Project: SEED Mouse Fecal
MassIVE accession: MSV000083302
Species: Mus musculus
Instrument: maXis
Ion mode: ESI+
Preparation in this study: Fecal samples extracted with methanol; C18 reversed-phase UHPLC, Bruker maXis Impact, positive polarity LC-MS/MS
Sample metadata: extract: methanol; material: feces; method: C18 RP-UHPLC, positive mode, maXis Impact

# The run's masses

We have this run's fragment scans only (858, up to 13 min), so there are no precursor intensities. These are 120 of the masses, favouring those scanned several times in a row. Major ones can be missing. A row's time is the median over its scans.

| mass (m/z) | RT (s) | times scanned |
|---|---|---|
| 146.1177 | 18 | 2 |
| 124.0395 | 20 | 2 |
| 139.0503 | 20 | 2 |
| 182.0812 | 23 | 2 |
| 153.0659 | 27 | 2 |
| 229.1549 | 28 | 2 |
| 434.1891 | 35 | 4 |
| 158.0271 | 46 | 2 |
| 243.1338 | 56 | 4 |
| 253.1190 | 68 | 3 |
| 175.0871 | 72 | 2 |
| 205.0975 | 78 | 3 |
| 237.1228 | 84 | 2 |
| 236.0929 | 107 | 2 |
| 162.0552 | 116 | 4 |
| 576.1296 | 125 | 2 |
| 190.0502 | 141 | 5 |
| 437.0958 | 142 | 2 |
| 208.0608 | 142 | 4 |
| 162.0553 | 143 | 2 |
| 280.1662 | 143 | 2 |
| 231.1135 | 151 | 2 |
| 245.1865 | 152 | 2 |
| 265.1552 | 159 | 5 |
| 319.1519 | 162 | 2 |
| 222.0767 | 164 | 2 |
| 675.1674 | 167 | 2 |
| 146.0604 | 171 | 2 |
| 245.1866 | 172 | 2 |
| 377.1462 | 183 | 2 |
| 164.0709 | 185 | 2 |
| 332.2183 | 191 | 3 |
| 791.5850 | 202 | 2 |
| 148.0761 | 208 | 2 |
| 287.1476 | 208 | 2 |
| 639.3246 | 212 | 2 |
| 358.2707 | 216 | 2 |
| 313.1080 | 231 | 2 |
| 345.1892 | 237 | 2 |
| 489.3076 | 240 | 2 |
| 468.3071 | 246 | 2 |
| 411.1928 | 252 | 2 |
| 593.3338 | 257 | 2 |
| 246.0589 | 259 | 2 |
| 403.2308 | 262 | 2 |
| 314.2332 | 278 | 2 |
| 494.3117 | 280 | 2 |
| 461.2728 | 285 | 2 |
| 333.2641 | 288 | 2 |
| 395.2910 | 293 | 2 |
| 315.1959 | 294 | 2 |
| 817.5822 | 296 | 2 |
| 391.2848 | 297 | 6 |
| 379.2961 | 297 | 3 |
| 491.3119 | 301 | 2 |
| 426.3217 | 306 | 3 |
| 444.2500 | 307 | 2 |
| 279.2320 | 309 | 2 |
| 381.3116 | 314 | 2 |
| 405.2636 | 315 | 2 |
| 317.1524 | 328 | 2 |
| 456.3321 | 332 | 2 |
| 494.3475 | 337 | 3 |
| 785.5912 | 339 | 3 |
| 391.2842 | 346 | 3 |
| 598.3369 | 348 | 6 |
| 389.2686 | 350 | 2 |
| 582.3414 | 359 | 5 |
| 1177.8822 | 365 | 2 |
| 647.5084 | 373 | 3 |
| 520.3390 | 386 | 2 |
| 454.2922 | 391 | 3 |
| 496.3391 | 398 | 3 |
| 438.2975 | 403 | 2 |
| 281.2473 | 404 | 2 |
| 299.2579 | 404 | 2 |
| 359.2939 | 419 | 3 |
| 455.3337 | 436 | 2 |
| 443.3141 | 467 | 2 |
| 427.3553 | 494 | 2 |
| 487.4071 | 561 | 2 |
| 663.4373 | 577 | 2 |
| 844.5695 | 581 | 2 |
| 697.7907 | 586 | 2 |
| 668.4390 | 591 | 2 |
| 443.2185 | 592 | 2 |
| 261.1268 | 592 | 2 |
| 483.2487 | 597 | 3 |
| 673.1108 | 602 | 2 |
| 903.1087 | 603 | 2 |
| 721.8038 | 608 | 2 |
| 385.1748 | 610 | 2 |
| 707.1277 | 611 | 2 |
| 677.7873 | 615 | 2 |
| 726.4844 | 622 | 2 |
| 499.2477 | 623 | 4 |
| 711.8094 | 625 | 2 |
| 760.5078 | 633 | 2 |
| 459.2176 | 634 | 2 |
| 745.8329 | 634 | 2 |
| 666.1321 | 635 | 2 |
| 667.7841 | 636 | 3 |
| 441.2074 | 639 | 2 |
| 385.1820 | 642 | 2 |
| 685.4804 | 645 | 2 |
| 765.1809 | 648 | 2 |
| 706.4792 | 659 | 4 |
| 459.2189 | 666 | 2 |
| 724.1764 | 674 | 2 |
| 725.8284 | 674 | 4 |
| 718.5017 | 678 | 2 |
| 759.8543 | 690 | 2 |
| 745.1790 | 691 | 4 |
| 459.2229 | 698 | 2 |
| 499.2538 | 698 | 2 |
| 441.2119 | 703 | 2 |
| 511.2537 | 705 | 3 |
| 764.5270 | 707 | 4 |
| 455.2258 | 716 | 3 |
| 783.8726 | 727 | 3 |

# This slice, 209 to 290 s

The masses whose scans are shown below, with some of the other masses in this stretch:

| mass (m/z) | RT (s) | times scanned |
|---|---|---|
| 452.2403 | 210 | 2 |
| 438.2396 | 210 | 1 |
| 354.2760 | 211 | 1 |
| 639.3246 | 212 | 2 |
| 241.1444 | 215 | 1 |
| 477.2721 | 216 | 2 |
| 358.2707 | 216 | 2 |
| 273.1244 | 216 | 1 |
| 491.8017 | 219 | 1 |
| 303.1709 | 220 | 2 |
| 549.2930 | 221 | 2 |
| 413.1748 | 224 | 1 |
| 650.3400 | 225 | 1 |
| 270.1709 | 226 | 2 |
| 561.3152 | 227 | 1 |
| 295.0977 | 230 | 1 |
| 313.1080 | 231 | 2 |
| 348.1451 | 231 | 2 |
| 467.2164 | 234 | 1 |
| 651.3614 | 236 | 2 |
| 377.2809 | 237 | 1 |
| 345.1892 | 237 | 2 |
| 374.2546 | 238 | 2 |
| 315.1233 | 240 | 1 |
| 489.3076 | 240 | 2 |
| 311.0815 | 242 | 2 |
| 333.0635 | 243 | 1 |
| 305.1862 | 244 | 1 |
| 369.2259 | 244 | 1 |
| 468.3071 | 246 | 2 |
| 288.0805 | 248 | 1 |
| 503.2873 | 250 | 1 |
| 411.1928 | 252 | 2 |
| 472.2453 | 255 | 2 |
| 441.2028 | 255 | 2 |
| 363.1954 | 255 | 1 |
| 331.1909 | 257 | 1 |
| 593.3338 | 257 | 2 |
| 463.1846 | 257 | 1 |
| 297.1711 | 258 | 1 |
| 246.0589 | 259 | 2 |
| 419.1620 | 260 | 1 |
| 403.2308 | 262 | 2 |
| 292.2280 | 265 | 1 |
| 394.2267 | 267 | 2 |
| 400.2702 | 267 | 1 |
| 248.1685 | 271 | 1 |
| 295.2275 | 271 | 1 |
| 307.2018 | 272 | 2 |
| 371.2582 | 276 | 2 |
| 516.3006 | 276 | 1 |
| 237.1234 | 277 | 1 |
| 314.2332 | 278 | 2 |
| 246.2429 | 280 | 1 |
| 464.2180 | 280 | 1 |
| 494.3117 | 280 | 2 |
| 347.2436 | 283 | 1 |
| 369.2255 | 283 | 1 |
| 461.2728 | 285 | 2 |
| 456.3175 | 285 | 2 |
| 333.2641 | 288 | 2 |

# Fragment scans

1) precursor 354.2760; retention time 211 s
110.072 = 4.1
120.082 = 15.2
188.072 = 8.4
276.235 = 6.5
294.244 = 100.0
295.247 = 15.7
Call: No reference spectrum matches. Formula candidates: C19H36N3O3+ 0.71. If right, neutral C19H35N3O3, [M+H]+. If C19H36N3O3+: assigned product ions: 294.244 C18H32NO2+, 120.082 C8H10N+, 110.072 C5H8N3+.

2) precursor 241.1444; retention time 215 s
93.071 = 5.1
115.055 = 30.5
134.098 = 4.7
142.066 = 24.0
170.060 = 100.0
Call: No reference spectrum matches. No confident formula. Small ions: 142.066 C10H8N+, 93.071 C7H9+.

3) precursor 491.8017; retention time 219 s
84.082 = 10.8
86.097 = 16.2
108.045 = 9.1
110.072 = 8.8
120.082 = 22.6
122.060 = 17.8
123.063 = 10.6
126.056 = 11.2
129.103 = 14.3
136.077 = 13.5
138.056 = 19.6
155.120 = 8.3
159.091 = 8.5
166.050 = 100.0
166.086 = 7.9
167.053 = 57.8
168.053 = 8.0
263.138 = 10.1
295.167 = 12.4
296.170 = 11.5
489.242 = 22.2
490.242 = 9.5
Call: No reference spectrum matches. No confident formula. Small ions: 159.091 C10H11N2+, 138.056 C7H8NO2+, 136.077 C8H10NO+, 129.103 C6H13N2O+, 126.056 C6H8NO2+, 120.082 C8H10N+, 86.097 C5H12N+. Possible markers: 120.082 (phenylalanine immonium), 86.097 (leucine or isoleucine immonium).

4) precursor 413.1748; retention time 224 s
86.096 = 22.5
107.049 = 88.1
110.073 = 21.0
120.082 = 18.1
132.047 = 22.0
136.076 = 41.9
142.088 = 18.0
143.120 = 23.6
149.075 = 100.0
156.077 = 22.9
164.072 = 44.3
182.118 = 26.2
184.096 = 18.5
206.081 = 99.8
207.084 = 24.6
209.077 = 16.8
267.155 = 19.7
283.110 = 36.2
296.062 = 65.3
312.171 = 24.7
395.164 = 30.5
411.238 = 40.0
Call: Ion C19H29N2O6S+, likely [M+H]+ of C19H28N2O6S; structure open. A better scan would help confirm this. Estimated probability 0.89.
Structure candidates for C19H28N2O6S [M+H]+, most likely first: CC(C)(CO)C(O)C(=O)NCCC(=O)NCCSC(=O)Cc1ccc(O)cc1 (in silico), p=14%; not listed, p=86%
Assigned peaks: 86.096 = C5H12N+; 107.049 = C7H7O+; 120.082 = C8H10N+; 132.047 = C5H10NOS+; 136.076 = C8H10NO+; 149.075 = C5H13N2OS+; 164.072 = C9H10NO2+; 182.118 = C10H16NO2+; 184.096 = C9H14NO3+; 206.081 = C11H12NO3+; 209.077 = C6H13N2O6+; 395.164 = C19H27N2O5S+ (H2O lost)

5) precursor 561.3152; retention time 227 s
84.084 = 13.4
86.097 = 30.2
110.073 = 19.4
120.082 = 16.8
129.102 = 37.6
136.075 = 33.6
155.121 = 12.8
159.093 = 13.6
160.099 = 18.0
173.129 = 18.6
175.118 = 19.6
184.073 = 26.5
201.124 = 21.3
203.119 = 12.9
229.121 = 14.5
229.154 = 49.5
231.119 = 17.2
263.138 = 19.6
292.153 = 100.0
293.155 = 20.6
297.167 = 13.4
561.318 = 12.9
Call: Ion C28H46N2NaO8+, likely [2M+Na]+ of C14H23NO4; structure open. Estimated probability 0.89. Class: Carboxylic acids and derivatives. Another ion of the same compound would help confirm this.
Assigned peaks: 86.097 = C5H12N+; 129.102 = C6H13N2O+; 136.075 = C8H10NO+; 159.093 = C10H11N2+; 160.099 = C10H12N2+•; 203.119 = C12H15N2O+; 229.121 = C13H18NaO2+; 231.119 = C9H20NaO5+; 561.318 = C28H46N2NaO8+ (precursor)

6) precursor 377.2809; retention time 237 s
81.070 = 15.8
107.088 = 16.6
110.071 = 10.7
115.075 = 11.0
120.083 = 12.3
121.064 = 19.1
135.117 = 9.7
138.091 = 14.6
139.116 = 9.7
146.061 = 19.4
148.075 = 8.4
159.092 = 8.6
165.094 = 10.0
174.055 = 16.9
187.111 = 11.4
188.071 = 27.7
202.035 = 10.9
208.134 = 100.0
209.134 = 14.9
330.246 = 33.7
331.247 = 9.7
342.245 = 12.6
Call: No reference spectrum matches. No confident formula. Losses from the precursor: H2O + NH3 to 342.245. Small ions: 135.117 C10H15+, 81.070 C6H9+.

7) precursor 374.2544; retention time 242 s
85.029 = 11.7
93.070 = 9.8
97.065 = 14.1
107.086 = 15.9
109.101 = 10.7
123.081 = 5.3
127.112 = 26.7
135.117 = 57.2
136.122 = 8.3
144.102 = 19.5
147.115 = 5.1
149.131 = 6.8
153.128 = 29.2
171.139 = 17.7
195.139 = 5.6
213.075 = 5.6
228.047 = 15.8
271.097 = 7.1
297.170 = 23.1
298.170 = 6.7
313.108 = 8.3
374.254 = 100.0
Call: Ion C19H36NO6+, likely [M+H]+ of C19H35NO6; structure open. Estimated probability 0.78.
Structure candidates for C19H35NO6 [M+H]+, most likely first: CCCCCC(O)C1CCC(CC(=O)OC(CC(=O)[O-])C[N+](C)(C)C)O1 (in silico), p=12%; not listed, p=88%
Assigned peaks: 85.029 = C4H5O2+; 93.070 = C7H9+; 97.065 = C6H9O+; 107.086 = C8H11+; 109.101 = C8H13+; 123.081 = C8H11O+; 127.112 = C8H15O+; 135.117 = C10H15+; 144.102 = C7H14NO2+; 153.128 = C10H17O+; 171.139 = C10H19O2+; 195.139 = C12H19O2+; 297.170 = C16H25O5+; 374.254 = C19H36NO6+ (precursor)

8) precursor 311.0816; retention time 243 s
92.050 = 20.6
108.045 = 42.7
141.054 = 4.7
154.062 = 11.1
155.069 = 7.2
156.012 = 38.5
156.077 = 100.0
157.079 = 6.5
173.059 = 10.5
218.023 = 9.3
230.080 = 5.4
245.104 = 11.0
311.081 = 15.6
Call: [M+H]+ of C12H14N4O4S, probably Sulfadimethoxine, COc1cc(NS(=O)(=O)c2ccc(N)cc2)nc(OC)n1. Estimated probability 0.79. Class: Benzene and substituted derivatives.
Structure candidates for C12H14N4O4S [M+H]+, most likely first: Sulfadimethoxine, COc1cc(NS(=O)(=O)c2ccc(N)cc2)nc(OC)n1, p=79%; sulphamoprine, COc1cc(OC)nc(NS(=O)(=O)c2ccc(N)cc2)n1, p=9%; Sulfadoxine, COc1ncnc(NS(=O)(=O)c2ccc(N)cc2)c1OC, p=5%; not listed, p=7%
Assigned peaks: 92.050 = C6H6N+; 108.045 = C6H6NO+; 141.054 = C7H9O3+; 154.062 = C6H8N3O2+; 156.012 = C6H6NO2S+; 156.077 = C6H10N3O2+; 173.059 = C9H7N3O+•; 218.023 = C6H8N3O4S+ (C6H7N lost); 245.104 = C12H13N4O2+ (H2O2S lost); 311.081 = C12H15N4O4S+ (precursor)

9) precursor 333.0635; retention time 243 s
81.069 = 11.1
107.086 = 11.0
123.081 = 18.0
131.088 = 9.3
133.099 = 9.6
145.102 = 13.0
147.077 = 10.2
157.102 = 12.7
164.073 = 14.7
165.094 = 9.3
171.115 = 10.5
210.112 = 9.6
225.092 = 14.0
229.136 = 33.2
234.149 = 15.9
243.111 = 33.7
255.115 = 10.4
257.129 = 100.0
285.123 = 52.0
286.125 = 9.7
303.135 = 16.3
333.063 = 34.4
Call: Appears at about the same time as scan 8, and together they fit one molecule, C12H14N4O4S, as [M+H]+ there and [M+Na]+ here. That would make the ion C12H14N4NaO4S+.

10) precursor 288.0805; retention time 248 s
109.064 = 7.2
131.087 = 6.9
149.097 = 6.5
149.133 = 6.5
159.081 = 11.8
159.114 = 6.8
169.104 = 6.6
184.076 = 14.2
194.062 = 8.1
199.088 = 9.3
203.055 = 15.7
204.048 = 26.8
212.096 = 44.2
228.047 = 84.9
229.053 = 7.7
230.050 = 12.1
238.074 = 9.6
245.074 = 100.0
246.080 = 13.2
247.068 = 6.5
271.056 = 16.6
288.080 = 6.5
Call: Ion formula probably C14H14N3O2S+. Estimated probability 0.53.
Assigned peaks: 109.064 = C7H9O+; 159.081 = C11H11O+; 184.076 = C12H10NO+; 194.062 = C10H12NOS+ (C4H2N2O lost); 199.088 = C12H11N2O+ (C2H3NOS lost); 204.048 = C11H10NOS+ (C3H4N2O lost); 212.096 = C13H12N2O+•; 228.047 = C13H10NOS+ (CH4N2O lost); 245.074 = C13H13N2OS+ (HNCO lost); 271.056 = C14H11N2O2S+ (NH3 lost); 288.080 = C14H14N3O2S+ (precursor)

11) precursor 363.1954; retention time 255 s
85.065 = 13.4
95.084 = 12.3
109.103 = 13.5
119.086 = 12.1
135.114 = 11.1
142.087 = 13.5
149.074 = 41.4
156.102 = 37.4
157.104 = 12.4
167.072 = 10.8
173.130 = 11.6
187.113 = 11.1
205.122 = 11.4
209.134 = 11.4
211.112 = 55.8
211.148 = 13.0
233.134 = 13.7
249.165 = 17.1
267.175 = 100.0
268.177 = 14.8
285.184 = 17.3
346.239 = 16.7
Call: Ion formula probably C24H27O3+. Estimated probability 0.51.
Assigned peaks: 85.065 = C5H9O+; 119.086 = C9H11+; 205.122 = C13H17O2+; 209.134 = C16H17+; 211.112 = C15H15O+; 211.148 = C16H19+; 233.134 = C18H17+; 249.165 = C19H21+; 267.175 = C19H23O+ (C5H4O2 lost)

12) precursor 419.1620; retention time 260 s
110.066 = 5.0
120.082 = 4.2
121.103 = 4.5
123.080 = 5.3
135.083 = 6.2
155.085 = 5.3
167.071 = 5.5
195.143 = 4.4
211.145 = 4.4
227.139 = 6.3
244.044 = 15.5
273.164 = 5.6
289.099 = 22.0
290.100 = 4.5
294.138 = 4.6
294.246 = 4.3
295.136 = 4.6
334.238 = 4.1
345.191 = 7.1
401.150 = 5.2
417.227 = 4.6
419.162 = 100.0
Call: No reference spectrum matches. No confident formula. Losses from the precursor: H2O to 401.150. Small ions: 120.082 C8H10N+. Possible markers: 120.082 (phenylalanine immonium).

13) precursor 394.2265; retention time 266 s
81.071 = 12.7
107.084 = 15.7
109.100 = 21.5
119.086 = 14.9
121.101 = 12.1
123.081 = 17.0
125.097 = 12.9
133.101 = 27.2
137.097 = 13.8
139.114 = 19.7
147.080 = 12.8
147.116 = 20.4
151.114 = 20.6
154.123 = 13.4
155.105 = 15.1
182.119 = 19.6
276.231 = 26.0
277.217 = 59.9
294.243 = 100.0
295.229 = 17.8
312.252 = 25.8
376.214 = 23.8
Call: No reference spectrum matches. No confident formula. Losses from the precursor: H2O to 376.214. Small ions: 154.123 C9H16NO+, 137.097 C9H13O+, 133.101 C10H13+, 125.097 C8H13O+, 123.081 C8H11O+, 121.101 C9H13+, 119.086 C9H11+, 81.071 C6H9+.

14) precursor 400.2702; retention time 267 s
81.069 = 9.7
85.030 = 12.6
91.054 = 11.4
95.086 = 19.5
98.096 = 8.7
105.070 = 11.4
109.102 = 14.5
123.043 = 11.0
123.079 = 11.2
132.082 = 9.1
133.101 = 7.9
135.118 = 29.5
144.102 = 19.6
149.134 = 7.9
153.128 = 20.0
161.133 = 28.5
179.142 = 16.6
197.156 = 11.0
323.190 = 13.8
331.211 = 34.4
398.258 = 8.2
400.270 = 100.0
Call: Ion C21H38NO6+, likely [M+H]+ of C21H37NO6; structure open. A better scan would help confirm this. Estimated probability 0.76.
Assigned peaks: 91.054 = C7H7+; 95.086 = C7H11+; 98.096 = C6H12N+; 105.070 = C8H9+; 109.102 = C8H13+; 123.079 = C8H11O+; 132.082 = C9H10N+; 133.101 = C10H13+; 135.118 = C10H15+; 144.102 = C7H14NO2+; 149.134 = C11H17+; 153.128 = C10H17O+; 161.133 = C12H17+; 179.142 = C12H19O+; 331.211 = C17H31O6+ (C4H7N lost); 400.270 = C21H38NO6+ (precursor)

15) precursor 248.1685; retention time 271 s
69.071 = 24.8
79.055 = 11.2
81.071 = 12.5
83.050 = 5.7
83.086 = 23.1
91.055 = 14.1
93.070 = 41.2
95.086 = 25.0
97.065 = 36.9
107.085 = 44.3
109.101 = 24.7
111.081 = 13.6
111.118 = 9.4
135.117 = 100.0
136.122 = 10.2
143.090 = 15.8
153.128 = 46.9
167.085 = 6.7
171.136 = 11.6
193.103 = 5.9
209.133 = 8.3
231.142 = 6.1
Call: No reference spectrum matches. Formula candidates: C12H26NO2S+ 0.77. If right, neutral C12H25NO2S, [M+H]+. If C12H26NO2S+: assigned ions: 231.142 C12H23O2S+, 153.128 C10H17O+, 143.090 C8H15S+, 135.117 C10H15+, 111.118 C8H15+, 111.081 C7H11O+, 109.101 C8H13+, 107.085 C8H11+, 97.065 C6H9O+, 95.086 C7H11+, 93.070 C7H9+, 83.086 C6H11+, 83.050 C5H7O+, 79.055 C6H7+.

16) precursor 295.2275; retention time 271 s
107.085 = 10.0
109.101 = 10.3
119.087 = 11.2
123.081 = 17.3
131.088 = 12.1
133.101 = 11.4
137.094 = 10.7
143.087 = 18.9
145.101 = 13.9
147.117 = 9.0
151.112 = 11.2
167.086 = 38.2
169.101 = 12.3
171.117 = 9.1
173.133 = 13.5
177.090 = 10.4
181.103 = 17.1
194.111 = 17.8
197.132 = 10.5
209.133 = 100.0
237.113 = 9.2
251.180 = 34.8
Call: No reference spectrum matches. No confident formula. Small ions: 147.117 C11H15+, 133.101 C10H13+, 119.087 C9H11+, 109.101 C8H13+, 107.085 C8H11+.

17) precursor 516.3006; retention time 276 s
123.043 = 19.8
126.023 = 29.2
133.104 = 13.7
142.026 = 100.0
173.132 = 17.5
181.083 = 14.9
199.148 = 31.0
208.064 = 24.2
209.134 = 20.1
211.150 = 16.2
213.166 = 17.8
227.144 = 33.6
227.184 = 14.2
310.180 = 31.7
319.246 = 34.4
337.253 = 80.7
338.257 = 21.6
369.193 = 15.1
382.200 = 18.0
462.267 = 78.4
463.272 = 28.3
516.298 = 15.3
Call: Ion C26H46NO7S+, likely [M+H]+ of C26H45NO7S; structure open. Estimated probability 0.96. Class: Steroids and steroid derivatives.
Structure candidates for C26H45NO7S [M+H]+, most likely first: CC(CCC(=O)NCCS(=O)(=O)O)C1CCC2C3(O)CCC4CC(O)CCC4(C)C3CC(O)C12C, p=7%; taurohyocholic acid, CC(CCC(=O)NCCS(=O)(=O)O)C1CCC2C3C(O)C(O)C4CC(O)CCC4(C)C3CCC12C, p=7%; Taurocholic acid, CC(CCC(=O)NCCS(=O)(=O)O)C1CCC2C3C(O)CC4CC(O)CCC4(C)C3CC(O)C12C, p=4%; CC1CC(O)CC2CC(O)C3C(CC(O)C4(C)C(C(C)CCC(=O)NCCS(=O)(=O)O)CCC34)C12, p=3%; not listed, p=79%
Assigned peaks: 126.023 = C2H8NO3S+; 133.104 = C7H17S+; 142.026 = C6H6O4+•; 173.132 = C13H17+; 199.148 = C15H19+; 208.064 = C7H14NO4S+; 209.134 = C16H17+; 211.150 = C16H19+; 213.166 = C13H25S+; 227.144 = C16H19O+; 227.184 = C14H27S+; 337.253 = C24H33O+; 462.267 = C26H40NO4S+ (3 H2O lost); 516.298 = C26H46NO7S+ (precursor)

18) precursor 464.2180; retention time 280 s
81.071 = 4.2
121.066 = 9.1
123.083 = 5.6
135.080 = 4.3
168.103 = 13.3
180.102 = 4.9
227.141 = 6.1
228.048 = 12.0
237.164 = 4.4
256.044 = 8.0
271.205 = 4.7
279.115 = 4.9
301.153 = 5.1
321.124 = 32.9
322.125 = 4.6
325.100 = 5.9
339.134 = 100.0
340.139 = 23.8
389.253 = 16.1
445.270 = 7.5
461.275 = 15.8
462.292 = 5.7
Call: Ion formula probably C26H30N3O5+. Estimated probability 0.53.
Assigned peaks: 81.071 = C6H9+; 135.080 = C9H11O+; 168.103 = C9H14NO2+; 180.102 = C10H14NO2+; 227.141 = C11H19N2O3+; 237.164 = C18H21+; 301.153 = C17H21N2O3+; 321.124 = C19H17N2O3+; 339.134 = C19H19N2O4+

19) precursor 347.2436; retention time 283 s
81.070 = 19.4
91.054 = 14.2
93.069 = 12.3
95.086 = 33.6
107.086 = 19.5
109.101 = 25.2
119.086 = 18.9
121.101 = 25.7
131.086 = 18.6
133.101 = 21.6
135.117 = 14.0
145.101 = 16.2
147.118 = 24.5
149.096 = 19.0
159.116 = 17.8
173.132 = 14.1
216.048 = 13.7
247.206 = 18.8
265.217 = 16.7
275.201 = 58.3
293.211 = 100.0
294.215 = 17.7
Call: Ion C18H35O6+, likely [M+H]+ of C18H34O6; structure open. Estimated probability 0.98. Class: Fatty Acyls.
Assigned peaks: 81.070 = C6H9+; 91.054 = C7H7+; 93.069 = C7H9+; 95.086 = C7H11+; 107.086 = C8H11+; 109.101 = C8H13+; 119.086 = C9H11+; 121.101 = C9H13+; 131.086 = C10H11+; 133.101 = C10H13+; 135.117 = C10H15+; 145.101 = C11H13+; 147.118 = C11H15+; 149.096 = C10H13O+; 159.116 = C12H15+; 173.132 = C13H17+; 247.206 = C17H27O+; 265.217 = C17H29O2+; 275.201 = C18H27O2+; 293.211 = C18H29O3+ (3 H2O lost)

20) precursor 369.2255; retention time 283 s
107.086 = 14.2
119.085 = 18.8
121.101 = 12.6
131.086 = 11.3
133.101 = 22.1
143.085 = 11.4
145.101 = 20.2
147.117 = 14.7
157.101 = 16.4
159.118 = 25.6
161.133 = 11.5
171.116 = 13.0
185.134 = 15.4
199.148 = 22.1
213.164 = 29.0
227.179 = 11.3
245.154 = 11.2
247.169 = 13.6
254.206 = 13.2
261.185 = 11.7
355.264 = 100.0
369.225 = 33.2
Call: Comes out with scan 19, and the two masses fit one molecule, C18H34O6, as [M+H]+ there and [M+Na]+ here. Without that clue: Ion formula probably C20H33O6+. Another ion of the same compound would help confirm this. Estimated probability 0.76.
Assigned peaks: 107.086 = C8H11+; 119.085 = C9H11+; 121.101 = C9H13+; 131.086 = C10H11+; 133.101 = C10H13+; 143.085 = C11H11+; 145.101 = C11H13+; 147.117 = C11H15+; 157.101 = C12H13+; 159.118 = C12H15+; 161.133 = C12H17+; 171.116 = C13H15+; 185.134 = C14H17+; 199.148 = C15H19+; 227.179 = C17H23+; 247.169 = C16H23O2+; 261.185 = C17H25O2+; 369.225 = C20H33O6+ (precursor)

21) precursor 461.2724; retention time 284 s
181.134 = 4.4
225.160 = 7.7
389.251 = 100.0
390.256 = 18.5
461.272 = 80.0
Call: Ion C21H42NaO9+, likely [M+Na]+ of C21H42O9; structure open. A better scan would help confirm this. Estimated probability 0.73.
Structure candidates for C21H42O9 [M+Na]+, most likely first: CC(O)COC(C)COC(C)COC(C)COC(C)COC(C)COCCC(=O)O, p=17%; CC(O)COC(C)COC(C)COC(C)COC(C)COC(C)COC(C)C(=O)O (in silico), p=8%; not listed, p=75%

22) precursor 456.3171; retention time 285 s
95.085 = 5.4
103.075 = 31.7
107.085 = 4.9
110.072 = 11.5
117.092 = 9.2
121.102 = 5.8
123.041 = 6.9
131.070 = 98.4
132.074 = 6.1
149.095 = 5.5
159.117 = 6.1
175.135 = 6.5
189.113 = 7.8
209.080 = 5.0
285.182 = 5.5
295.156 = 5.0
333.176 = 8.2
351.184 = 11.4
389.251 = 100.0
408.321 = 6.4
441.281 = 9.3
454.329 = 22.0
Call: Comes out with scan 21, and the two masses fit one molecule, C21H42O9, as [M+Na]+ there and [M+NH4]+ here. That would make the ion C21H46NO9+.
Assigned peaks: 95.085 = C7H11+; 103.075 = C5H11O2+; 107.085 = C8H11+; 117.092 = C6H13O2+; 121.102 = C9H13+; 131.070 = C6H11O3+; 149.095 = C10H13O+; 159.117 = C12H15+; 189.113 = C9H17O4+; 209.080 = C11H13O4+

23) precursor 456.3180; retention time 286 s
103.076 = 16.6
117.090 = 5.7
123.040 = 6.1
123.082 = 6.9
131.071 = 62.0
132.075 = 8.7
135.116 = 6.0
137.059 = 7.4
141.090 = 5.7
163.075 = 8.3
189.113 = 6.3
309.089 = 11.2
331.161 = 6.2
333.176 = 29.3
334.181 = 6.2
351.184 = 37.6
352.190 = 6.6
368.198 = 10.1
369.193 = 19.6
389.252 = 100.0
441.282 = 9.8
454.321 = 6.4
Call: Appears at about the same time as scan 21, and together they fit one molecule, C21H42O9, as [M+Na]+ there and [M+NH4]+ here. That would make the ion C21H46NO9+.
Assigned peaks: 103.076 = C5H11O2+; 131.071 = C6H11O3+; 137.059 = C8H9O2+; 141.090 = C8H13O2+; 163.075 = C10H11O2+; 189.113 = C9H17O4+; 389.252 = C20H37O7+

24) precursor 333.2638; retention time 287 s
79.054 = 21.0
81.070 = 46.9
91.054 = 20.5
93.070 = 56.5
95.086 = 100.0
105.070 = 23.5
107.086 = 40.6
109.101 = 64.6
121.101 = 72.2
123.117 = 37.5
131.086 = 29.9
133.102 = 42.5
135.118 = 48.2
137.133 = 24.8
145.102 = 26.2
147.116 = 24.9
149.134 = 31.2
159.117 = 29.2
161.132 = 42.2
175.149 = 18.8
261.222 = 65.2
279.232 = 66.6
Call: Tentatively 9,10,11-trihydroxyoctadecanoic acid, CCCCCCCC(O)C(O)C(O)CCCCCCCC(=O)O or a related isomer (C18H36O5, [M+H]+). Estimated probability 0.58. Class: Fatty Acyls.
Assigned peaks: 79.054 = C6H7+; 81.070 = C6H9+; 91.054 = C7H7+; 93.070 = C7H9+; 95.086 = C7H11+; 105.070 = C8H9+; 107.086 = C8H11+; 109.101 = C8H13+; 121.101 = C9H13+; 123.117 = C9H15+; 131.086 = C10H11+; 133.102 = C10H13+; 135.118 = C10H15+; 137.133 = C10H17+; 145.102 = C11H13+; 147.116 = C11H15+; 159.117 = C12H15+; 161.132 = C12H17+; 175.149 = C13H19+; 261.222 = C18H29O+; 279.232 = C18H31O2+ (3 H2O lost)

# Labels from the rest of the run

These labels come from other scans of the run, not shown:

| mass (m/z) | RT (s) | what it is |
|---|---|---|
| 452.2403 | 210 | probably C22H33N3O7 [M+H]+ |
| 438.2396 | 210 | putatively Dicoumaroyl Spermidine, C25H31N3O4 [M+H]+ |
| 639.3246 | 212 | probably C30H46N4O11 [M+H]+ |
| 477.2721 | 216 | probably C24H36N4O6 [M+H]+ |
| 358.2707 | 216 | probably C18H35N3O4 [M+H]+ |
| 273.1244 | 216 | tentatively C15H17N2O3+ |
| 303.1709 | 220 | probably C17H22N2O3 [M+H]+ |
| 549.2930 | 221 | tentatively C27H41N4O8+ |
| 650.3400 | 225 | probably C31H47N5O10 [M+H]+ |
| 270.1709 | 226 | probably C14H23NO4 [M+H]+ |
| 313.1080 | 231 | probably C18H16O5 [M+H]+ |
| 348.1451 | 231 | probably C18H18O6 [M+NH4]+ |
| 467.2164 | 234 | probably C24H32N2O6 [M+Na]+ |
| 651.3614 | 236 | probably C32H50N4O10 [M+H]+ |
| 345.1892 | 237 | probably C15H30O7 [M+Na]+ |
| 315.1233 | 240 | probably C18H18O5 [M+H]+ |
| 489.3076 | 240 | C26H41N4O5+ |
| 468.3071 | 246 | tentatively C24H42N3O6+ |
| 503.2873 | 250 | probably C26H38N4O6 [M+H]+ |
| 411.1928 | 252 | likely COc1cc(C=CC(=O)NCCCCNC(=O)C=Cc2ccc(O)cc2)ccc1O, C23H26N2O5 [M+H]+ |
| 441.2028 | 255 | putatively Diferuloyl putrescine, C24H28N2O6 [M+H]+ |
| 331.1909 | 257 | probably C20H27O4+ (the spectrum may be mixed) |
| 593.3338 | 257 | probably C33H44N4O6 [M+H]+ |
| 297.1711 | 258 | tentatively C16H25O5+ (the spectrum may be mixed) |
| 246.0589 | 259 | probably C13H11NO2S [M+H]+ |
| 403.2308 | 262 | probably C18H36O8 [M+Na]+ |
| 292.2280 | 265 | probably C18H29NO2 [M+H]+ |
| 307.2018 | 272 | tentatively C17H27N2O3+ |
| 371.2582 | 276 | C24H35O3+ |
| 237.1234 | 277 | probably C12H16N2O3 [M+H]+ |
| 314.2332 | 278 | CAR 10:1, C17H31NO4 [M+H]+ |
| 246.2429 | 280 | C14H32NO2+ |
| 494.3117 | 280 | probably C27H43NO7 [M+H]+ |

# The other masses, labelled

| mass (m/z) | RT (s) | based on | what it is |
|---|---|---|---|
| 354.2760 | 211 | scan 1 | no label |
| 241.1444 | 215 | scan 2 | no label |
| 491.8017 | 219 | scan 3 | no label |
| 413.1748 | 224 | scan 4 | probably C19H28N2O6S [M+H]+ |
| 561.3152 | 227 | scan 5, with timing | probably [2M+Na]+ of the molecule that gives 270.1709 (C14H23NO4) |
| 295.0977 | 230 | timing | probably [M+H-H2O]+ of the molecule that gives 313.1080 (C18H16O5) |
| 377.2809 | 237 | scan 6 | no label |
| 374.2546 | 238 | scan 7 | probably C19H35NO6 [M+H]+ |
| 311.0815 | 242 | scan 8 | likely Sulfadimethoxine, C12H14N4O4S [M+H]+, often an added standard |
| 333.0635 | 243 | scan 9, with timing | probably [M+Na]+ of the molecule that gives 311.0815 (likely Sulfadimethoxine), often an added standard |
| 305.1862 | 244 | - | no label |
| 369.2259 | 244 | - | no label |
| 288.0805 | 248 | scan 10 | tentatively C14H14N3O2S+ |
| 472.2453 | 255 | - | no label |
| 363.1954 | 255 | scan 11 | tentatively C24H27O3+ |
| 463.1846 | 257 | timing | probably [M+Na]+ of the molecule that gives 441.2028 (putatively Diferuloyl putrescine) |
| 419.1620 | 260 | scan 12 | no label |
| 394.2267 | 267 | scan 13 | no label |
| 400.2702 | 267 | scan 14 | probably C21H37NO6 [M+H]+ |
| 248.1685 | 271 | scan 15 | no label |
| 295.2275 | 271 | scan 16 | no label |
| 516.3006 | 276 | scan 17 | probably C26H45NO7S [M+H]+ |
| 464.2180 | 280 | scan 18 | tentatively C26H30N3O5+ |
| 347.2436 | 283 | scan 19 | probably C18H34O6 [M+H]+ |
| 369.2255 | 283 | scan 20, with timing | tentatively C20H33O6+, though it may just be [M+Na]+ of the molecule that gives 347.2436 (C18H34O6) |
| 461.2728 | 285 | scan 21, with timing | probably [M+Na]+ of the molecule that gives 456.3175 (C21H42O9) |
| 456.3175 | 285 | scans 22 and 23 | probably C21H42O9 [M+NH4]+ |
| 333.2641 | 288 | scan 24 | tentatively 9,10,11-trihydroxyoctadecanoic acid or an isomer, C18H36O5 [M+H]+ |

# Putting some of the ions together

- At 226 s, 2 masses probably come from one molecule, C14H23NO4: 270.1709 [M+H]+ and 561.3152 [2M+Na]+.
- At 231 s, 2 masses probably come from one molecule, C18H16O5: 313.1080 [M+H]+ and 295.0977 [M+H-H2O]+.
- At 242 s, 2 masses probably come from one molecule, likely Sulfadimethoxine (C12H14N4O4S), often an added standard: 311.0815 [M+H]+ and 333.0635 [M+Na]+.
- At 255 s, 2 masses probably come from one molecule, putatively Diferuloyl putrescine (C24H28N2O6): 441.2028 [M+H]+ and 463.1846 [M+Na]+.
- At 285 s, 2 masses probably come from one molecule, C21H42O9: 456.3175 [M+NH4]+ and 461.2728 [M+Na]+.